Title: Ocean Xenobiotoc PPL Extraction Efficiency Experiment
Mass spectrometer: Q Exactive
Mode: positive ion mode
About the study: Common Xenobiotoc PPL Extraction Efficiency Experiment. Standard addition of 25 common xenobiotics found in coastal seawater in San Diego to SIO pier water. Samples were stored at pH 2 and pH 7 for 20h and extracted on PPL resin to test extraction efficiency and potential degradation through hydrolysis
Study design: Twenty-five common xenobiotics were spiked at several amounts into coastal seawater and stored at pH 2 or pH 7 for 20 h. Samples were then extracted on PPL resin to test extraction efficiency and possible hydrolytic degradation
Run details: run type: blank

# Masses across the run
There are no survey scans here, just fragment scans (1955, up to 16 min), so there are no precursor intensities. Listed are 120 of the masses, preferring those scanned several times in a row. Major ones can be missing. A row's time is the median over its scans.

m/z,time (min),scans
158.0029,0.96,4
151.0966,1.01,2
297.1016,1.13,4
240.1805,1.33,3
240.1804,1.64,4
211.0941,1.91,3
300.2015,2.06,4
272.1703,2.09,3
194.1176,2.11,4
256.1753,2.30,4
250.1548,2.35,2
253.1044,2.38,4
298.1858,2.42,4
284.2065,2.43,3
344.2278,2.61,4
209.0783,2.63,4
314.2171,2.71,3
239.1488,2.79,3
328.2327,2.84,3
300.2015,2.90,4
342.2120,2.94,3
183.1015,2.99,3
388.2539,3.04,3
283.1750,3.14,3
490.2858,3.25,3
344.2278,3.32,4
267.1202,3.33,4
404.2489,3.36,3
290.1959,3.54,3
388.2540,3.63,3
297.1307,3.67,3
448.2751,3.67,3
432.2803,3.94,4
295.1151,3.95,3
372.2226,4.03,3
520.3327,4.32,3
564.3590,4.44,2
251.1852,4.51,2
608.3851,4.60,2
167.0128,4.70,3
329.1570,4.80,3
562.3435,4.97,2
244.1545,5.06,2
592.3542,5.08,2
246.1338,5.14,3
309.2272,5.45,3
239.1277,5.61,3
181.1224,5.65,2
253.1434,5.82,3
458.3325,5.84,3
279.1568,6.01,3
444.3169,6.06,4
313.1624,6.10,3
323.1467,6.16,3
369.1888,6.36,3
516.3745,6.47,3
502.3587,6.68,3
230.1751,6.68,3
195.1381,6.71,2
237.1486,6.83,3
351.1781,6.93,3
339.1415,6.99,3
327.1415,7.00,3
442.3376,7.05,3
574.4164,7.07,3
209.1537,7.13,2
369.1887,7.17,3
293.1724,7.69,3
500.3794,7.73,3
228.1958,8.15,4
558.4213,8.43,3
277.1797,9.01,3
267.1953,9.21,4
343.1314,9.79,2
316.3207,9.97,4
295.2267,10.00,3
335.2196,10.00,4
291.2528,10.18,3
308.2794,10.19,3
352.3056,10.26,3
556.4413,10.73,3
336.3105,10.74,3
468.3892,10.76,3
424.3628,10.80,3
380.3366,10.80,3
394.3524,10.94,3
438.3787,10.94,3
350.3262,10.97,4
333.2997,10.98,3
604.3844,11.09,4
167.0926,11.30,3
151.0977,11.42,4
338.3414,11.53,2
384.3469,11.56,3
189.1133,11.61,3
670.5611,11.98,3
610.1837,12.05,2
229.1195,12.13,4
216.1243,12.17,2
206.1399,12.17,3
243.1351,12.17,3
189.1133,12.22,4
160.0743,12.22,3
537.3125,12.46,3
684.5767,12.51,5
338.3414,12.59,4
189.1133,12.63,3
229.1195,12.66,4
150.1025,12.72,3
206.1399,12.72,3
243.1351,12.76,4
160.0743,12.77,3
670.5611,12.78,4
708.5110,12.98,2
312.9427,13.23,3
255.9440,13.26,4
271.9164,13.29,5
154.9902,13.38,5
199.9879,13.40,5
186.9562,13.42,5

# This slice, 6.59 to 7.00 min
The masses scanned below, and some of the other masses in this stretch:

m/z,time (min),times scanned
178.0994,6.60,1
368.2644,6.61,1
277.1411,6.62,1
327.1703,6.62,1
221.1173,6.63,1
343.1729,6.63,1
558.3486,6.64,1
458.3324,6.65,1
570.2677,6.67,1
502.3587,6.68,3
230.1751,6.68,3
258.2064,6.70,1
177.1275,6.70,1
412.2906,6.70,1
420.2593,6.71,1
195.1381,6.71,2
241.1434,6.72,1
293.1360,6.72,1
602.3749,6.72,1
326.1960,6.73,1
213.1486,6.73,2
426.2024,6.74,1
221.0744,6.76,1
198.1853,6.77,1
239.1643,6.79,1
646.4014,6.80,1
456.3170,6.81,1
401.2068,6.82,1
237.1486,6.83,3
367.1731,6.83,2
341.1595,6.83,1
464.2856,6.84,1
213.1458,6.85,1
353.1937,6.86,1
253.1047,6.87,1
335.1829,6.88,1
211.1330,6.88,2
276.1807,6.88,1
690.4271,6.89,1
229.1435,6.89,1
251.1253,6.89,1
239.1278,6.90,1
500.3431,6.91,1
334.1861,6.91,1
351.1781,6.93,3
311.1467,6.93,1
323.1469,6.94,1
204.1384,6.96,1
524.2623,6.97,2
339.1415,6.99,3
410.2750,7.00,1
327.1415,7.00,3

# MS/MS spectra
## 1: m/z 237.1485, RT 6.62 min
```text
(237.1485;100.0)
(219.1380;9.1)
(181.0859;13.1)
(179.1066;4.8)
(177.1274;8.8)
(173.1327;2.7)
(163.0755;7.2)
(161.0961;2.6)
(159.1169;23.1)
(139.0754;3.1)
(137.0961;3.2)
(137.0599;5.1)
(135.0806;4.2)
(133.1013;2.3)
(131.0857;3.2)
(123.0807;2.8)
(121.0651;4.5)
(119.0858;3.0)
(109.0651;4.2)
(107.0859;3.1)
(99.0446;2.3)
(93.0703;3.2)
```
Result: Ion C14H21O3+, likely [M+H]+ of C14H20O3; structure open.
Peak assignments:
- 237.1485 C14H21O3+ (precursor)
- 219.1380 C14H19O2+ (H2O lost)
- 181.0859 C10H13O3+ (C4H8 lost)
- 179.1066 C11H15O2+ (C3H6O lost)
- 177.1274 C12H17O+ (C2H4O2 lost)
- 173.1327 C13H17+ (CH2O2 + H2O lost)
- 163.0755 C10H11O2+ (C4H10O lost)
- 161.0961 C11H13O+ (C3H8O2 lost)
- 159.1169 C12H15+ (C2H6O3 lost)
- 139.0754 C8H11O2+ (C6H10O lost)
- 137.0961 C9H13O+
- 137.0599 C8H9O2+
- 135.0806 C9H11O+
- 133.1013 C10H13+
- 131.0857 C10H11+
- 121.0651 C8H9O+
- 119.0858 C9H11+
- 109.0651 C7H9O+
- 107.0859 C8H11+
- 99.0446 C5H7O2+
- 93.0703 C7H9+

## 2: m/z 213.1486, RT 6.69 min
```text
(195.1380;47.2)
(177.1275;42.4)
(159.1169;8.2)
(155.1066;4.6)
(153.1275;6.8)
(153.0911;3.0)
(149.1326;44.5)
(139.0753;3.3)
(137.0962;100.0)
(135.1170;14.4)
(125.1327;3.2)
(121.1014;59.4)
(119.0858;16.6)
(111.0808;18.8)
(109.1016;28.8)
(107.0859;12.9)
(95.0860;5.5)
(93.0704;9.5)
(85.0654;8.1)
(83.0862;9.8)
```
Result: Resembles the [M+H]+ spectrum of gamma-Decalactone (CCCCCCC1CCC(=O)O1, m/z 171.1380); the precursor differs by +C2H2O. Formula C12H20O3, [M+H]+. The scaffold is a hypothesis.
Peak assignments:
- 195.1380 C12H19O2+ (H2O lost)
- 177.1275 C12H17O+ (2 H2O lost)
- 155.1066 C9H15O2+ (C3H6O lost)
- 153.1275 C10H17O+ (C2H4O2 lost)
- 153.0911 C9H13O2+ (C3H8O lost)
- 139.0753 C8H11O2+ (C4H10O lost)
- 137.0962 C9H13O+ (C3H8O2 lost)
- 135.1170 C10H15+ (C2H6O3 lost)
- 119.0858 C9H11+
- 111.0808 C7H11O+
- 109.1016 C8H13+
- 107.0859 C8H11+
- 95.0860 C7H11+
- 93.0704 C7H9+
- 85.0654 C5H9O+
- 83.0862 C6H11+

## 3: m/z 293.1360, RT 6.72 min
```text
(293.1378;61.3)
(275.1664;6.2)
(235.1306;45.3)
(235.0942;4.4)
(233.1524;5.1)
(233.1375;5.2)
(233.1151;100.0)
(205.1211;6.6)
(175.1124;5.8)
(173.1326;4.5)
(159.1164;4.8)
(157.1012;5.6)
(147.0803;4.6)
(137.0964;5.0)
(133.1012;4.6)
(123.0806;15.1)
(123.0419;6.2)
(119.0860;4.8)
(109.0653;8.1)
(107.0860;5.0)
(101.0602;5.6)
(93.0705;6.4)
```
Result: Tentative composition C14H22NaO5+.
Peak assignments:
- 293.1378 C14H22NaO5+ (precursor)
- 235.1306 C12H20NaO3+ (C2H2O2 lost)
- 235.0942 C11H16NaO4+ (C3H6O lost)
- 233.1151 C12H18NaO3+ (C2H4O2 lost)
- 205.1211 C11H18NaO2+ (C3H4O3 lost)
- 175.1124 C12H15O+
- 173.1326 C13H17+
- 159.1164 C12H15+
- 157.1012 C12H13+
- 147.0803 C10H11O+
- 137.0964 C9H13O+
- 133.1012 C10H13+
- 123.0419 C5H8NaO2+
- 119.0860 C9H11+
- 109.0653 C7H9O+
- 107.0860 C8H11+
- 101.0602 C5H9O2+
- 93.0705 C7H9+

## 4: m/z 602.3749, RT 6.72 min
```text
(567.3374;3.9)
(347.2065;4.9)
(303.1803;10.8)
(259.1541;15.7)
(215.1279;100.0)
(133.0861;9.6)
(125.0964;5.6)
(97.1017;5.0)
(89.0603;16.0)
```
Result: Ion C27H56NO13+, likely [M+NH4]+ of C27H52O13; structure open.
Peak assignments:
- 303.1803 C15H27O6+
- 259.1541 C13H23O5+
- 215.1279 C11H19O4+
- 133.0861 C6H13O3+
- 125.0964 C8H13O+
- 97.1017 C7H13+
- 89.0603 C4H9O2+
Structure candidates for C27H52O13 [M+NH4]+, most likely first:
- O=C(O)CCCCCCCC(=O)OCCOCCOCCOCCOCCOCCOCCOCCOCCO (in silico): 15%
- O=C(CCCCCCCC(=O)OCCOCCOCCOCCOCCO)OCCOCCOCCOCCO (in silico): 7%
- not listed: 78%

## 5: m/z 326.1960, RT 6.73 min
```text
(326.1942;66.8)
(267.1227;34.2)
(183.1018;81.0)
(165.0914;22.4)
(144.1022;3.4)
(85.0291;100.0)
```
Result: Lipid: CAR 10:3;O (C17H27NO5, [M+H]+).
Peak assignments:
- 326.1942 C17H28NO5+ (precursor)
- 267.1227 C14H19O5+ (C3H9N lost)
- 183.1018 C10H15O3+
- 165.0914 C10H13O2+
- 85.0291 C4H5O2+

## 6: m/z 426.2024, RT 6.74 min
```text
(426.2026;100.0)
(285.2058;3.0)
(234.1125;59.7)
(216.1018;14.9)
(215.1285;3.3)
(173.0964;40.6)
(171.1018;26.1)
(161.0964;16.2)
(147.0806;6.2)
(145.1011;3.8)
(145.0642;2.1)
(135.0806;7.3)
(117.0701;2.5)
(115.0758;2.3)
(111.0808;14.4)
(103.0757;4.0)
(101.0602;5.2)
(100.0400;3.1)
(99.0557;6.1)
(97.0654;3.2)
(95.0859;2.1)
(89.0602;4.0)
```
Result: Ion formula C23H28N3O5+; adduct and structure open.
Peak assignments:
- 426.2026 C23H28N3O5+ (precursor)
- 234.1125 C13H16NO3+
- 216.1018 C13H14NO2+
- 215.1285 C11H19O4+
- 173.0964 C12H13O+
- 171.1018 C9H15O3+
- 161.0964 C11H13O+
- 147.0806 C10H11O+
- 145.1011 C11H13+
- 135.0806 C9H11O+
- 117.0701 C9H9+
- 111.0808 C7H11O+
- 103.0757 C5H11O2+
- 101.0602 C5H9O2+
- 100.0400 C4H6NO2+
- 99.0557 C4H7N2O+
- 97.0654 C6H9O+

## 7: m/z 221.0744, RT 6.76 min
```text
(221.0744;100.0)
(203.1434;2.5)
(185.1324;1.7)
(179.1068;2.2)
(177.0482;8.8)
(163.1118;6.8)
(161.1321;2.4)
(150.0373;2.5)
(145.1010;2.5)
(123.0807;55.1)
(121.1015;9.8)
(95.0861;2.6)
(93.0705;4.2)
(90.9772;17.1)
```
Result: Tentatively 2-(4-Morpholinyl)benzothiazole, c1ccc2sc(N3CCOCC3)nc2c1 (C11H12N2OS, [M+H]+). The call may need more than this one scan.
Peak assignments:
- 221.0744 C11H13N2OS+ (precursor)
- 177.0482 C9H9N2S+ (C2H4O lost)
- 150.0373 C8H8NS+ (C3H5NO lost)
- 145.1010 C11H13+ (N2OS lost)
- 121.1015 C9H13+ (C2N2OS lost)
- 95.0861 C7H11+
- 93.0705 C7H9+
Structure candidates for C11H12N2OS [M+H]+, most likely first:
- 2-(4-Morpholinyl)benzothiazole, c1ccc2sc(N3CCOCC3)nc2c1: 57%
- not listed: 43%

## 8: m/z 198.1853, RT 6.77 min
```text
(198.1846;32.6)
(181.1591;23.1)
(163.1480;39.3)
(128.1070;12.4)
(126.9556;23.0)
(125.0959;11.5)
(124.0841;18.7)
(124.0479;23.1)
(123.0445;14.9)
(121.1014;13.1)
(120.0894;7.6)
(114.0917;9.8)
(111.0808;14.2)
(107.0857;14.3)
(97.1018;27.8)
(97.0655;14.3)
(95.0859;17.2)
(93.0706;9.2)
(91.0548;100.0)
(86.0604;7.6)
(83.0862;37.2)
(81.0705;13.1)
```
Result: Ion formula C12H24NO+; adduct and structure open.
Peak assignments:
- 198.1846 C12H24NO+ (precursor)
- 181.1591 C12H21O+ (NH3 lost)
- 163.1480 C12H19+ (H2O + NH3 lost)
- 128.1070 C7H14NO+ (C5H10 lost)
- 125.0959 C8H13O+ (C4H11N lost)
- 121.1014 C9H13+
- 114.0917 C6H12NO+ (C6H12 lost)
- 111.0808 C7H11O+ (C5H13N lost)
- 107.0857 C8H11+
- 97.1018 C7H13+
- 97.0655 C6H9O+
- 95.0859 C7H11+
- 93.0706 C7H9+
- 91.0548 C7H7+
- 86.0604 C4H8NO+
- 83.0862 C6H11+
- 81.0705 C6H9+

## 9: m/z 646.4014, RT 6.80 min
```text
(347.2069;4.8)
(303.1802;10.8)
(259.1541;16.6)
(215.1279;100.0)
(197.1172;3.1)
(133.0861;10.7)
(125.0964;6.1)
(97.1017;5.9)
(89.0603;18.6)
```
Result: Ion C29H60NO14+, likely [M+NH4]+ of C29H56O14; structure open.
Peak assignments:
- 347.2069 C17H31O7+
- 303.1802 C15H27O6+
- 259.1541 C13H23O5+
- 215.1279 C11H19O4+
- 133.0861 C6H13O3+
- 125.0964 C8H13O+
- 97.1017 C7H13+
- 89.0603 C4H9O2+
Structure candidates for C29H56O14 [M+NH4]+, most likely first:
- O=C(O)CCCCCCCC(=O)OCCOCCOCCOCCOCCOCCOCCOCCOCCOCCO (in silico): 16%
- not listed: 84%

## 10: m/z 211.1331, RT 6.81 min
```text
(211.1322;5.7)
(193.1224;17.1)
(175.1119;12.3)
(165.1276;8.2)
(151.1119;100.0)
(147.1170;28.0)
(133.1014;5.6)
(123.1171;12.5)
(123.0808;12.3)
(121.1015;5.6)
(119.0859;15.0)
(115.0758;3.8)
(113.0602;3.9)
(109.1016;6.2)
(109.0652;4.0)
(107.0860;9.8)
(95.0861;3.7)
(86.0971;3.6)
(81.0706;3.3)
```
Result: Ion C12H19O3+, likely [M+H]+ of C12H18O3; structure open.
Peak assignments:
- 211.1322 C12H19O3+ (precursor)
- 193.1224 C12H17O2+ (H2O lost)
- 175.1119 C12H15O+ (2 H2O lost)
- 165.1276 C11H17O+ (CH2O2 lost)
- 151.1119 C10H15O+ (C2H4O2 lost)
- 147.1170 C11H15+ (CH2O2 + H2O lost)
- 133.1014 C10H13+ (C2H6O3 lost)
- 123.1171 C9H15+ (C3H4O3 lost)
- 121.1015 C9H13+ (C3H6O3 lost)
- 119.0859 C9H11+ (C3H8O3 lost)
- 109.1016 C8H13+
- 109.0652 C7H9O+
- 107.0860 C8H11+
Structure candidates for C12H18O3 [M+H]+, most likely first:
- Jasmonic acid, CCC=CCC1C(=O)CCC1CC(=O)O: 21%
- CCCc1oc(CCC(=O)O)c(C)c1C (in silico): 9%
- not listed: 70%

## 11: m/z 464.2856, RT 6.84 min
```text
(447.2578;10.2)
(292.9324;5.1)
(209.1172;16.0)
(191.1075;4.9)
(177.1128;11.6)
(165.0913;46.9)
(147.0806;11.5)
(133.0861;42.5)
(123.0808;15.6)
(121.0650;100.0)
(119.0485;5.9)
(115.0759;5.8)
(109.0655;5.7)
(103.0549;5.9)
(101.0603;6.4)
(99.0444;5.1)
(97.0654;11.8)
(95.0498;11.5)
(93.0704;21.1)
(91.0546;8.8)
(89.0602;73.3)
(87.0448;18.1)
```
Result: Tentatively OCCOCCOCCOCCOCCOCCOCCOCCOc1ccccc1 (C22H38O9, [M+NH4]+). Class: Phenol ethers.
Peak assignments:
- 209.1172 C12H17O3+
- 191.1075 C12H15O2+
- 177.1128 C8H17O4+
- 165.0913 C10H13O2+
- 147.0806 C10H11O+
- 133.0861 C6H13O3+
- 121.0650 C8H9O+
- 119.0485 C8H7O+
- 115.0759 C6H11O2+
- 109.0655 C7H9O+
- 103.0549 C8H7+
- 101.0603 C5H9O2+
- 99.0444 C5H7O2+
- 97.0654 C6H9O+
- 95.0498 C6H7O+
- 93.0704 C7H9+
- 91.0546 C7H7+
- 89.0602 C4H9O2+
- 87.0448 C4H7O2+
Structure candidates for C22H38O9 [M+NH4]+, most likely first:
- OCCOCCOCCOCCOCCOCCOCCOCCOc1ccccc1: 66%
- not listed: 34%

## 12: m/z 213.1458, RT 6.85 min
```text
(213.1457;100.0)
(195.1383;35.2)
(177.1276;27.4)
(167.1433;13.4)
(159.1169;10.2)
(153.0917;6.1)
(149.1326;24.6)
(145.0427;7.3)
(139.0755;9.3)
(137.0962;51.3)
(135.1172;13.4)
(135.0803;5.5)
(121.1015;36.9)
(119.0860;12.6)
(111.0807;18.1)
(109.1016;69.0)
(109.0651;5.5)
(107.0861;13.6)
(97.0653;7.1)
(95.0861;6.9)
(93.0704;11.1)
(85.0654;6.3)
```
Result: Formula candidates: C10H22NaO3+, score 0.12. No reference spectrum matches.

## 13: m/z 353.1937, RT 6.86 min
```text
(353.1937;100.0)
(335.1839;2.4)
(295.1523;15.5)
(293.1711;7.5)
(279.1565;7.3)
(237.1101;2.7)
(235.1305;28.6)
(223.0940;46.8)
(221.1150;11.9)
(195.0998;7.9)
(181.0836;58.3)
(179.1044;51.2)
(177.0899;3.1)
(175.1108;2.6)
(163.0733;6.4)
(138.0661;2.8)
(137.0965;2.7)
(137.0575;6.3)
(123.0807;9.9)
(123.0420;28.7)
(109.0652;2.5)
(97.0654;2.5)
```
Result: Ion C17H30NaO6+, likely [M+Na]+ of C17H30O6; structure open.
Peak assignments:
- 353.1937 C17H30NaO6+ (precursor)
- 335.1839 C17H28NaO5+ (H2O lost)
- 295.1523 C14H24NaO5+ (C3H6O lost)
- 279.1565 C14H24NaO4+ (C3H6O2 lost)
- 237.1101 C11H18NaO4+
- 235.1305 C12H20NaO3+
- 223.0940 C10H16NaO4+
- 221.1150 C11H18NaO3+
- 195.0998 C9H16NaO3+
- 181.0836 C8H14NaO3+
- 179.1044 C9H16NaO2+
- 177.0899 C9H14NaO2+
- 175.1108 C10H16NaO+
- 163.0733 C8H12NaO2+
- 137.0965 C9H13O+
- 137.0575 C6H10NaO2+
- 123.0420 C5H8NaO2+
- 109.0652 C7H9O+
- 97.0654 C6H9O+

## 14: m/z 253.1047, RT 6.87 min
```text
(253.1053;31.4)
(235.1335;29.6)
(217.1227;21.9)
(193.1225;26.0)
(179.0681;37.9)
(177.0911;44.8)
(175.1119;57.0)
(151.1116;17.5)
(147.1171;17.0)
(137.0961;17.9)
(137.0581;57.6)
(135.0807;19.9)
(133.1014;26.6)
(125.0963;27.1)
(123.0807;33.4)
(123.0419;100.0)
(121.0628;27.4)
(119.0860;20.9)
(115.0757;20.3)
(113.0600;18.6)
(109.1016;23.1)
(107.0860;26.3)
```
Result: Tentative composition C11H18NaO5+. May be an in-source fragment.
Peak assignments:
- 253.1053 C11H18NaO5+ (precursor)
- 179.0681 C8H12NaO3+ (C3H6O2 lost)
- 177.0911 C11H13O2+
- 151.1116 C10H15O+
- 137.0961 C9H13O+
- 137.0581 C6H10NaO2+
- 135.0807 C9H11O+
- 133.1014 C10H13+
- 125.0963 C8H13O+
- 123.0419 C5H8NaO2+
- 121.0628 C6H10NaO+
- 119.0860 C9H11+
- 115.0757 C6H11O2+
- 113.0600 C6H9O2+
- 109.1016 C8H13+
- 107.0860 C8H11+

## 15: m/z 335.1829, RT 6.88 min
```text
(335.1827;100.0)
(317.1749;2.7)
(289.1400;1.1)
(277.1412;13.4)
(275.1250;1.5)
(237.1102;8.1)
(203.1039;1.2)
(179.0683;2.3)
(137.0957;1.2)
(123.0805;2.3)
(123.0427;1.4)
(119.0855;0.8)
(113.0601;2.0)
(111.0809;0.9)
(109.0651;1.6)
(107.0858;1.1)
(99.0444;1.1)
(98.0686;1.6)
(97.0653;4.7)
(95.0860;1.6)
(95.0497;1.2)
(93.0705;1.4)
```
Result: Ion C17H28NaO5+, likely [M+Na]+ of C17H28O5; structure open.
Peak assignments:
- 335.1827 C17H28NaO5+ (precursor)
- 277.1412 C14H22NaO4+ (C3H6O lost)
- 237.1102 C11H18NaO4+ (C6H10O lost)
- 179.0683 C8H12NaO3+
- 137.0957 C9H13O+
- 123.0427 C5H8NaO2+
- 119.0855 C9H11+
- 113.0601 C6H9O2+
- 111.0809 C7H11O+
- 109.0651 C7H9O+
- 107.0858 C8H11+
- 99.0444 C5H7O2+
- 97.0653 C6H9O+
- 95.0860 C7H11+
- 95.0497 C6H7O+
- 93.0705 C7H9+

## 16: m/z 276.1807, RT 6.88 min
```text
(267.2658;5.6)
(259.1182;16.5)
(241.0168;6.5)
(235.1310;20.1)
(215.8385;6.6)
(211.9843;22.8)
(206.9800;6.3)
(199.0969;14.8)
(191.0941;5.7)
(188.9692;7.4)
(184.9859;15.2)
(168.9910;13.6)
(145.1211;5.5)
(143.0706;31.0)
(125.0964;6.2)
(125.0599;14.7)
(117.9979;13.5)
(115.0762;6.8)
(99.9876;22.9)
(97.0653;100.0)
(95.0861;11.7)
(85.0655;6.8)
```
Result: Tentative composition C13H26NO5+.
Peak assignments:
- 199.0969 C10H15O4+
- 143.0706 C7H11O3+
- 125.0964 C8H13O+
- 125.0599 C7H9O2+
- 115.0762 C6H11O2+
- 97.0653 C6H9O+
- 95.0861 C7H11+
- 85.0655 C5H9O+

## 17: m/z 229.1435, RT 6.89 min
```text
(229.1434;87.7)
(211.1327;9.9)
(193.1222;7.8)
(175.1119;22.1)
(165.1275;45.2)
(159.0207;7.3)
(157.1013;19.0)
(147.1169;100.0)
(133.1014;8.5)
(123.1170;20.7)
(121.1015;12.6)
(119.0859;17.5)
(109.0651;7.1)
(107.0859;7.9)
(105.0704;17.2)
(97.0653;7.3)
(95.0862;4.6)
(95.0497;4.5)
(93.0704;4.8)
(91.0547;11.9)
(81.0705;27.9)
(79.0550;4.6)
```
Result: Tentative: FA 12:2;O2 (C12H20O4, [M+H]+).
Peak assignments:
- 229.1434 C12H21O4+ (precursor)
- 193.1222 C12H17O2+ (2 H2O lost)
- 175.1119 C12H15O+ (3 H2O lost)
- 165.1275 C11H17O+ (CH2O2 + H2O lost)
- 157.1013 C12H13+
- 147.1169 C11H15+
- 133.1014 C10H13+
- 123.1170 C9H15+
- 121.1015 C9H13+
- 119.0859 C9H11+
- 109.0651 C7H9O+
- 107.0859 C8H11+
- 105.0704 C8H9+
- 97.0653 C6H9O+
- 95.0862 C7H11+
- 95.0497 C6H7O+
- 93.0704 C7H9+
- 91.0547 C7H7+
- 81.0705 C6H9+
- 79.0550 C6H7+

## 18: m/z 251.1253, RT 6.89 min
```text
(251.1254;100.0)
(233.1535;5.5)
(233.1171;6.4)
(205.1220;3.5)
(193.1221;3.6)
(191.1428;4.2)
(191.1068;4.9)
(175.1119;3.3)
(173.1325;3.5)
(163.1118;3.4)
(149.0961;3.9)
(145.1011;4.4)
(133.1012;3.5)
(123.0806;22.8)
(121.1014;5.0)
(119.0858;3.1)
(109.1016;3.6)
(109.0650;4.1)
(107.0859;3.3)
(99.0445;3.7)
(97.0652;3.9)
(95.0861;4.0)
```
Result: Comes out with scan 17, and together they fit one molecule, C12H20O4, as [M+H]+ there and [M+Na]+ here. So this ion is probably C12H20NaO4+.
Peak assignments:
- 251.1254 C12H20NaO4+ (precursor)
- 193.1221 C12H17O2+
- 191.1068 C12H15O2+
- 175.1119 C12H15O+
- 163.1118 C11H15O+
- 149.0961 C10H13O+
- 145.1011 C11H13+
- 133.1012 C10H13+
- 121.1014 C9H13+
- 119.0858 C9H11+
- 109.1016 C8H13+
- 109.0650 C7H9O+
- 107.0859 C8H11+
- 99.0445 C5H7O2+
- 97.0652 C6H9O+
- 95.0861 C7H11+

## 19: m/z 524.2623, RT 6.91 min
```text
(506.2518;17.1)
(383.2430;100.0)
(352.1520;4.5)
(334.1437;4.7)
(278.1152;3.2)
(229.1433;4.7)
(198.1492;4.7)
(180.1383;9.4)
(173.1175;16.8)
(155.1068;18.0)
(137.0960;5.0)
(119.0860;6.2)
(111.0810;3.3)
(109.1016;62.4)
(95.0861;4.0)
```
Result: Precursor loses C2H8NO4P to 383.2430. Formula candidates: C23H43NO10P+, score 0.54; C28H39NNaO7+, score 0.39. If C23H43NO10P+: peaks explained: 506.2518 C23H41NO9P+, 383.2430 C21H35O6+, 352.1520 C14H27NO7P+, 334.1437 C14H25NO6P+, 229.1433 C12H21O4+, 198.1492 C11H20NO2+, 180.1383 C11H18NO+, 173.1175 C9H17O3+, 155.1068 C9H15O2+, 137.0960 C9H13O+, 119.0860 C9H11+, 109.1016 C8H13+, 95.0861 C7H11+. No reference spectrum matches.

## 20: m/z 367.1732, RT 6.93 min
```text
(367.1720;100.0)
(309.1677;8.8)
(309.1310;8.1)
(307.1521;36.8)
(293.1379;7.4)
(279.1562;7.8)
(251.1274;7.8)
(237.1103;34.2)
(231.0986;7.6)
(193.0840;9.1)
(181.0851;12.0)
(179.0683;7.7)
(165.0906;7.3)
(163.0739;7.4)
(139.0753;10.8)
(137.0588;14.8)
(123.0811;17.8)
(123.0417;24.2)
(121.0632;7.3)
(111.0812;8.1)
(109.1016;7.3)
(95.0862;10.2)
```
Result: Tentative composition C17H28NaO7+. This scan alone may not settle the call.
Peak assignments:
- 367.1720 C17H28NaO7+ (precursor)
- 309.1677 C15H26NaO5+ (C2H2O2 lost)
- 309.1310 C14H22NaO6+ (C3H6O lost)
- 307.1521 C15H24NaO5+ (C2H4O2 lost)
- 293.1379 C14H22NaO5+ (C3H6O2 lost)
- 237.1103 C11H18NaO4+
- 193.0840 C9H14NaO3+
- 181.0851 C8H14NaO3+
- 179.0683 C8H12NaO3+
- 165.0906 C10H13O2+
- 163.0739 C8H12NaO2+
- 139.0753 C8H11O2+
- 123.0417 C5H8NaO2+
- 121.0632 C6H10NaO+
- 111.0812 C7H11O+
- 109.1016 C8H13+
- 95.0862 C7H11+

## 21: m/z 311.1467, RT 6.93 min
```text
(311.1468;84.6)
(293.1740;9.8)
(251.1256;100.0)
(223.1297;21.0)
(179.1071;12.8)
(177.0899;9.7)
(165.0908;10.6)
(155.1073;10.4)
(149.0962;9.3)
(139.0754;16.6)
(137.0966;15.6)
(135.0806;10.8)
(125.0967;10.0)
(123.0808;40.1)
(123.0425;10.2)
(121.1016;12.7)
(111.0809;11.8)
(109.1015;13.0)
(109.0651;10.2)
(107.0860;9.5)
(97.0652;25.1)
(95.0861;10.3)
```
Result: Tentative composition C14H24NaO6+.
Peak assignments:
- 311.1468 C14H24NaO6+ (precursor)
- 251.1256 C12H20NaO4+ (C2H4O2 lost)
- 179.1071 C11H15O2+
- 177.0899 C9H14NaO2+
- 165.0908 C10H13O2+
- 155.1073 C9H15O2+
- 149.0962 C10H13O+
- 139.0754 C8H11O2+
- 137.0966 C9H13O+
- 135.0806 C9H11O+
- 125.0967 C8H13O+
- 123.0425 C5H8NaO2+
- 121.1016 C9H13+
- 111.0809 C7H11O+
- 109.1015 C8H13+
- 109.0651 C7H9O+
- 107.0860 C8H11+
- 97.0652 C6H9O+
- 95.0861 C7H11+

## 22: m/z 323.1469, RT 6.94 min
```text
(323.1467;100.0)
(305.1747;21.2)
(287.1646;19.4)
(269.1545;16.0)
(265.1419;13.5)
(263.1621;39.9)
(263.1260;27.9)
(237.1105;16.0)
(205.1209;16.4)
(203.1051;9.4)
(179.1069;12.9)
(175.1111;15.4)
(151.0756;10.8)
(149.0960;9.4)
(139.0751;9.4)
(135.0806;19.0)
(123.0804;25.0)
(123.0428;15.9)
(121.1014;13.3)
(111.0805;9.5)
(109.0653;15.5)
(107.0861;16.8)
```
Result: Tentative composition C15H24NaO6+.
Peak assignments:
- 323.1467 C15H24NaO6+ (precursor)
- 265.1419 C13H22NaO4+ (C2H2O2 lost)
- 263.1260 C13H20NaO4+ (C2H4O2 lost)
- 237.1105 C11H18NaO4+ (C4H6O2 lost)
- 205.1209 C11H18NaO2+
- 203.1051 C11H16NaO2+
- 179.1069 C11H15O2+
- 151.0756 C9H11O2+
- 149.0960 C10H13O+
- 139.0751 C8H11O2+
- 135.0806 C9H11O+
- 123.0428 C5H8NaO2+
- 121.1014 C9H13+
- 111.0805 C7H11O+
- 109.0653 C7H9O+
- 107.0861 C8H11+

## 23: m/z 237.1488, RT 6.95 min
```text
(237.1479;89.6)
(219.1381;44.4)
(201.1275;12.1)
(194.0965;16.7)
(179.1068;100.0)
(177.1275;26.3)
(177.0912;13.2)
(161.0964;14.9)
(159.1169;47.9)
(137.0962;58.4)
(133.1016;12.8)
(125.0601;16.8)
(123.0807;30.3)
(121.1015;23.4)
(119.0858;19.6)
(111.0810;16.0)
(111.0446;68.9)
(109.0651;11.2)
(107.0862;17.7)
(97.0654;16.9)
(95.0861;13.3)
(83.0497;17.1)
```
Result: Ion C14H21O3+, likely [M+H]+ of C14H20O3; structure open.
Peak assignments:
- 237.1479 C14H21O3+ (precursor)
- 219.1381 C14H19O2+ (H2O lost)
- 201.1275 C14H17O+ (2 H2O lost)
- 179.1068 C11H15O2+ (C3H6O lost)
- 177.1275 C12H17O+ (C2H4O2 lost)
- 177.0912 C11H13O2+ (C3H8O lost)
- 161.0964 C11H13O+ (C3H8O2 lost)
- 159.1169 C12H15+ (C2H6O3 lost)
- 137.0962 C9H13O+
- 133.1016 C10H13+
- 125.0601 C7H9O2+
- 121.1015 C9H13+
- 119.0858 C9H11+
- 111.0810 C7H11O+
- 111.0446 C6H7O2+
- 109.0651 C7H9O+
- 107.0862 C8H11+
- 97.0654 C6H9O+
- 95.0861 C7H11+
- 83.0497 C5H7O+
Structure candidates for C14H20O3 [M+H]+, most likely first:
- CC(=O)C=C(C)C12OOC(C=C1C)CC2(C)C: 39%
- CC(=O)C=C(C)C12OC1(C)C1OC1CC2(C)C: 7%
- CC(=O)C=CC12OC1(C)C1(CCC2(C)C)CO1: 5%
- not listed: 49%

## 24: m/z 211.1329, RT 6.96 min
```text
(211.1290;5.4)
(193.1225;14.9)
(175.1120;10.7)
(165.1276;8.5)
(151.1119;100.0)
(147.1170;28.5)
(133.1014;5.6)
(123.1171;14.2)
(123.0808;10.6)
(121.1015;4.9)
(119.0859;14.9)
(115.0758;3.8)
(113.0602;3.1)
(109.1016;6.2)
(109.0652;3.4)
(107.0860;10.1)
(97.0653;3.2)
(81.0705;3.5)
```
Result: Elutes with scan 17, and together they fit one molecule, C12H20O4, as [M+H]+ there and [M+H-H2O]+ here. That would make the ion C12H19O3+.
Peak assignments:
- 193.1225 C12H17O2+ (H2O lost)
- 175.1120 C12H15O+ (2 H2O lost)
- 165.1276 C11H17O+ (CH2O2 lost)
- 151.1119 C10H15O+ (C2H4O2 lost)
- 147.1170 C11H15+ (CH2O2 + H2O lost)
- 133.1014 C10H13+ (C2H6O3 lost)
- 123.1171 C9H15+ (C3H4O3 lost)
- 121.1015 C9H13+ (C3H6O3 lost)
- 119.0859 C9H11+ (C3H8O3 lost)
- 109.1016 C8H13+
- 107.0860 C8H11+
Structure candidates for C12H18O3 [M+H]+, most likely first:
- Jasmonic acid, CCC=CCC1C(=O)CCC1CC(=O)O: 21%
- CCCc1oc(CCC(=O)O)c(C)c1C (in silico): 9%
- not listed: 70%

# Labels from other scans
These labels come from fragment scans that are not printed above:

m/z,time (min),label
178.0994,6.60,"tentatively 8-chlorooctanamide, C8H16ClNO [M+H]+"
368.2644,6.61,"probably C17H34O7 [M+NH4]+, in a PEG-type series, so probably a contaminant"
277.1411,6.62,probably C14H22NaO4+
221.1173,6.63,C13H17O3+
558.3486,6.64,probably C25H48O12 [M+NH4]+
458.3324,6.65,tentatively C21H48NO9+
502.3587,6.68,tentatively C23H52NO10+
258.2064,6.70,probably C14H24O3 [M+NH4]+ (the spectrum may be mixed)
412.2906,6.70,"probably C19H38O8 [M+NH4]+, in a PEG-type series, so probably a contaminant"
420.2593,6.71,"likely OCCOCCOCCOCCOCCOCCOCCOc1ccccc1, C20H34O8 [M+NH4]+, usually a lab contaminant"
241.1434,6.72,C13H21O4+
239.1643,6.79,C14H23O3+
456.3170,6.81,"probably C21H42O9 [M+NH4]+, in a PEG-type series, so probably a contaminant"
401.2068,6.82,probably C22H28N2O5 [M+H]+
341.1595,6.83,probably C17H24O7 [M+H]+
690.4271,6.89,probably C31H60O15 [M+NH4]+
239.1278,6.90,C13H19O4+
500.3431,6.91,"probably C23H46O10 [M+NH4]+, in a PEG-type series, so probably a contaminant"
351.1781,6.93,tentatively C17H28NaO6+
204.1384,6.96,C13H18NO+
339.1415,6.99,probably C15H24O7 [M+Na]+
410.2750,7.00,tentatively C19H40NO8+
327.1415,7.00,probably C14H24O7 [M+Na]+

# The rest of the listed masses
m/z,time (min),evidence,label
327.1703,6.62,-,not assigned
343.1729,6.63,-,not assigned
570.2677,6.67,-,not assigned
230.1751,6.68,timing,probably [M+NH4]+ of the molecule that gives 213.1486 (C12H20O3)
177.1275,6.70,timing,probably [M+H-2H2O]+ of the molecule that gives 213.1486 (C12H20O3)
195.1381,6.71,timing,probably [M+H-H2O]+ of the molecule that gives 213.1486 (C12H20O3)
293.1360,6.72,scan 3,tentatively C14H22NaO5+
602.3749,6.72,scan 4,probably C27H52O13 [M+NH4]+
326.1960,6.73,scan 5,"CAR 10:3;O, C17H27NO5 [M+H]+"
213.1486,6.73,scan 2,probably C12H20O3 [M+H]+
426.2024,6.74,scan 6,C23H28N3O5+
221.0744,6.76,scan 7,"tentatively 2-(4-Morpholinyl)benzothiazole, C11H12N2OS [M+H]+, usually a lab contaminant"
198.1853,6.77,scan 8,C12H24NO+
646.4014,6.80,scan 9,probably C29H56O14 [M+NH4]+
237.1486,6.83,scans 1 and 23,probably C14H20O3 [M+H]+
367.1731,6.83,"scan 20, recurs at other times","tentatively C17H28NaO7+ (perhaps background, or a peak's tail)"
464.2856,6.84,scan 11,"tentatively OCCOCCOCCOCCOCCOCCOCCOCCOc1ccccc1, C22H38O9 [M+NH4]+, usually a lab contaminant"
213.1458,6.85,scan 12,not assigned
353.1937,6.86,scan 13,probably C17H30O6 [M+Na]+
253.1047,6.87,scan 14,tentatively C11H18NaO5+
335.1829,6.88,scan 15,probably C17H28O5 [M+Na]+
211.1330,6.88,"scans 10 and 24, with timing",probably [M+H-H2O]+ of the molecule that gives 229.1435 (tentatively FA 12:2;O2 or an isomer)
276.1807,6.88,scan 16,tentatively C13H26NO5+
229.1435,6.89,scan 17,"tentatively FA 12:2;O2 or an isomer, C12H20O4 [M+H]+"
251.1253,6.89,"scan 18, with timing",probably [M+Na]+ of the molecule that gives 229.1435 (tentatively FA 12:2;O2 or an isomer)
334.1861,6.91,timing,probably [M+NH4]+ of the molecule that gives 339.1415 (C15H24O7)
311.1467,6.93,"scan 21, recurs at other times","tentatively C14H24NaO6+ (perhaps background, or a peak's tail)"
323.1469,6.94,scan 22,tentatively C15H24NaO6+
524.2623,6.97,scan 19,not assigned

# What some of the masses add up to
- At 6.73 min, 4 masses probably come from one molecule, C12H20O3: 213.1486 [M+H]+, 230.1751 [M+NH4]+, 195.1381 [M+H-H2O]+ and 177.1275 [M+H-2H2O]+.
- At 6.89 min, 3 masses probably come from one molecule, tentatively FA 12:2;O2 or an isomer (C12H20O4): 229.1435 [M+H]+, 251.1253 [M+Na]+ and 211.1330 [M+H-H2O]+.
- At 6.99 min, 2 masses probably come from one molecule, C15H24O7: 339.1415 [M+Na]+ and 334.1861 [M+NH4]+.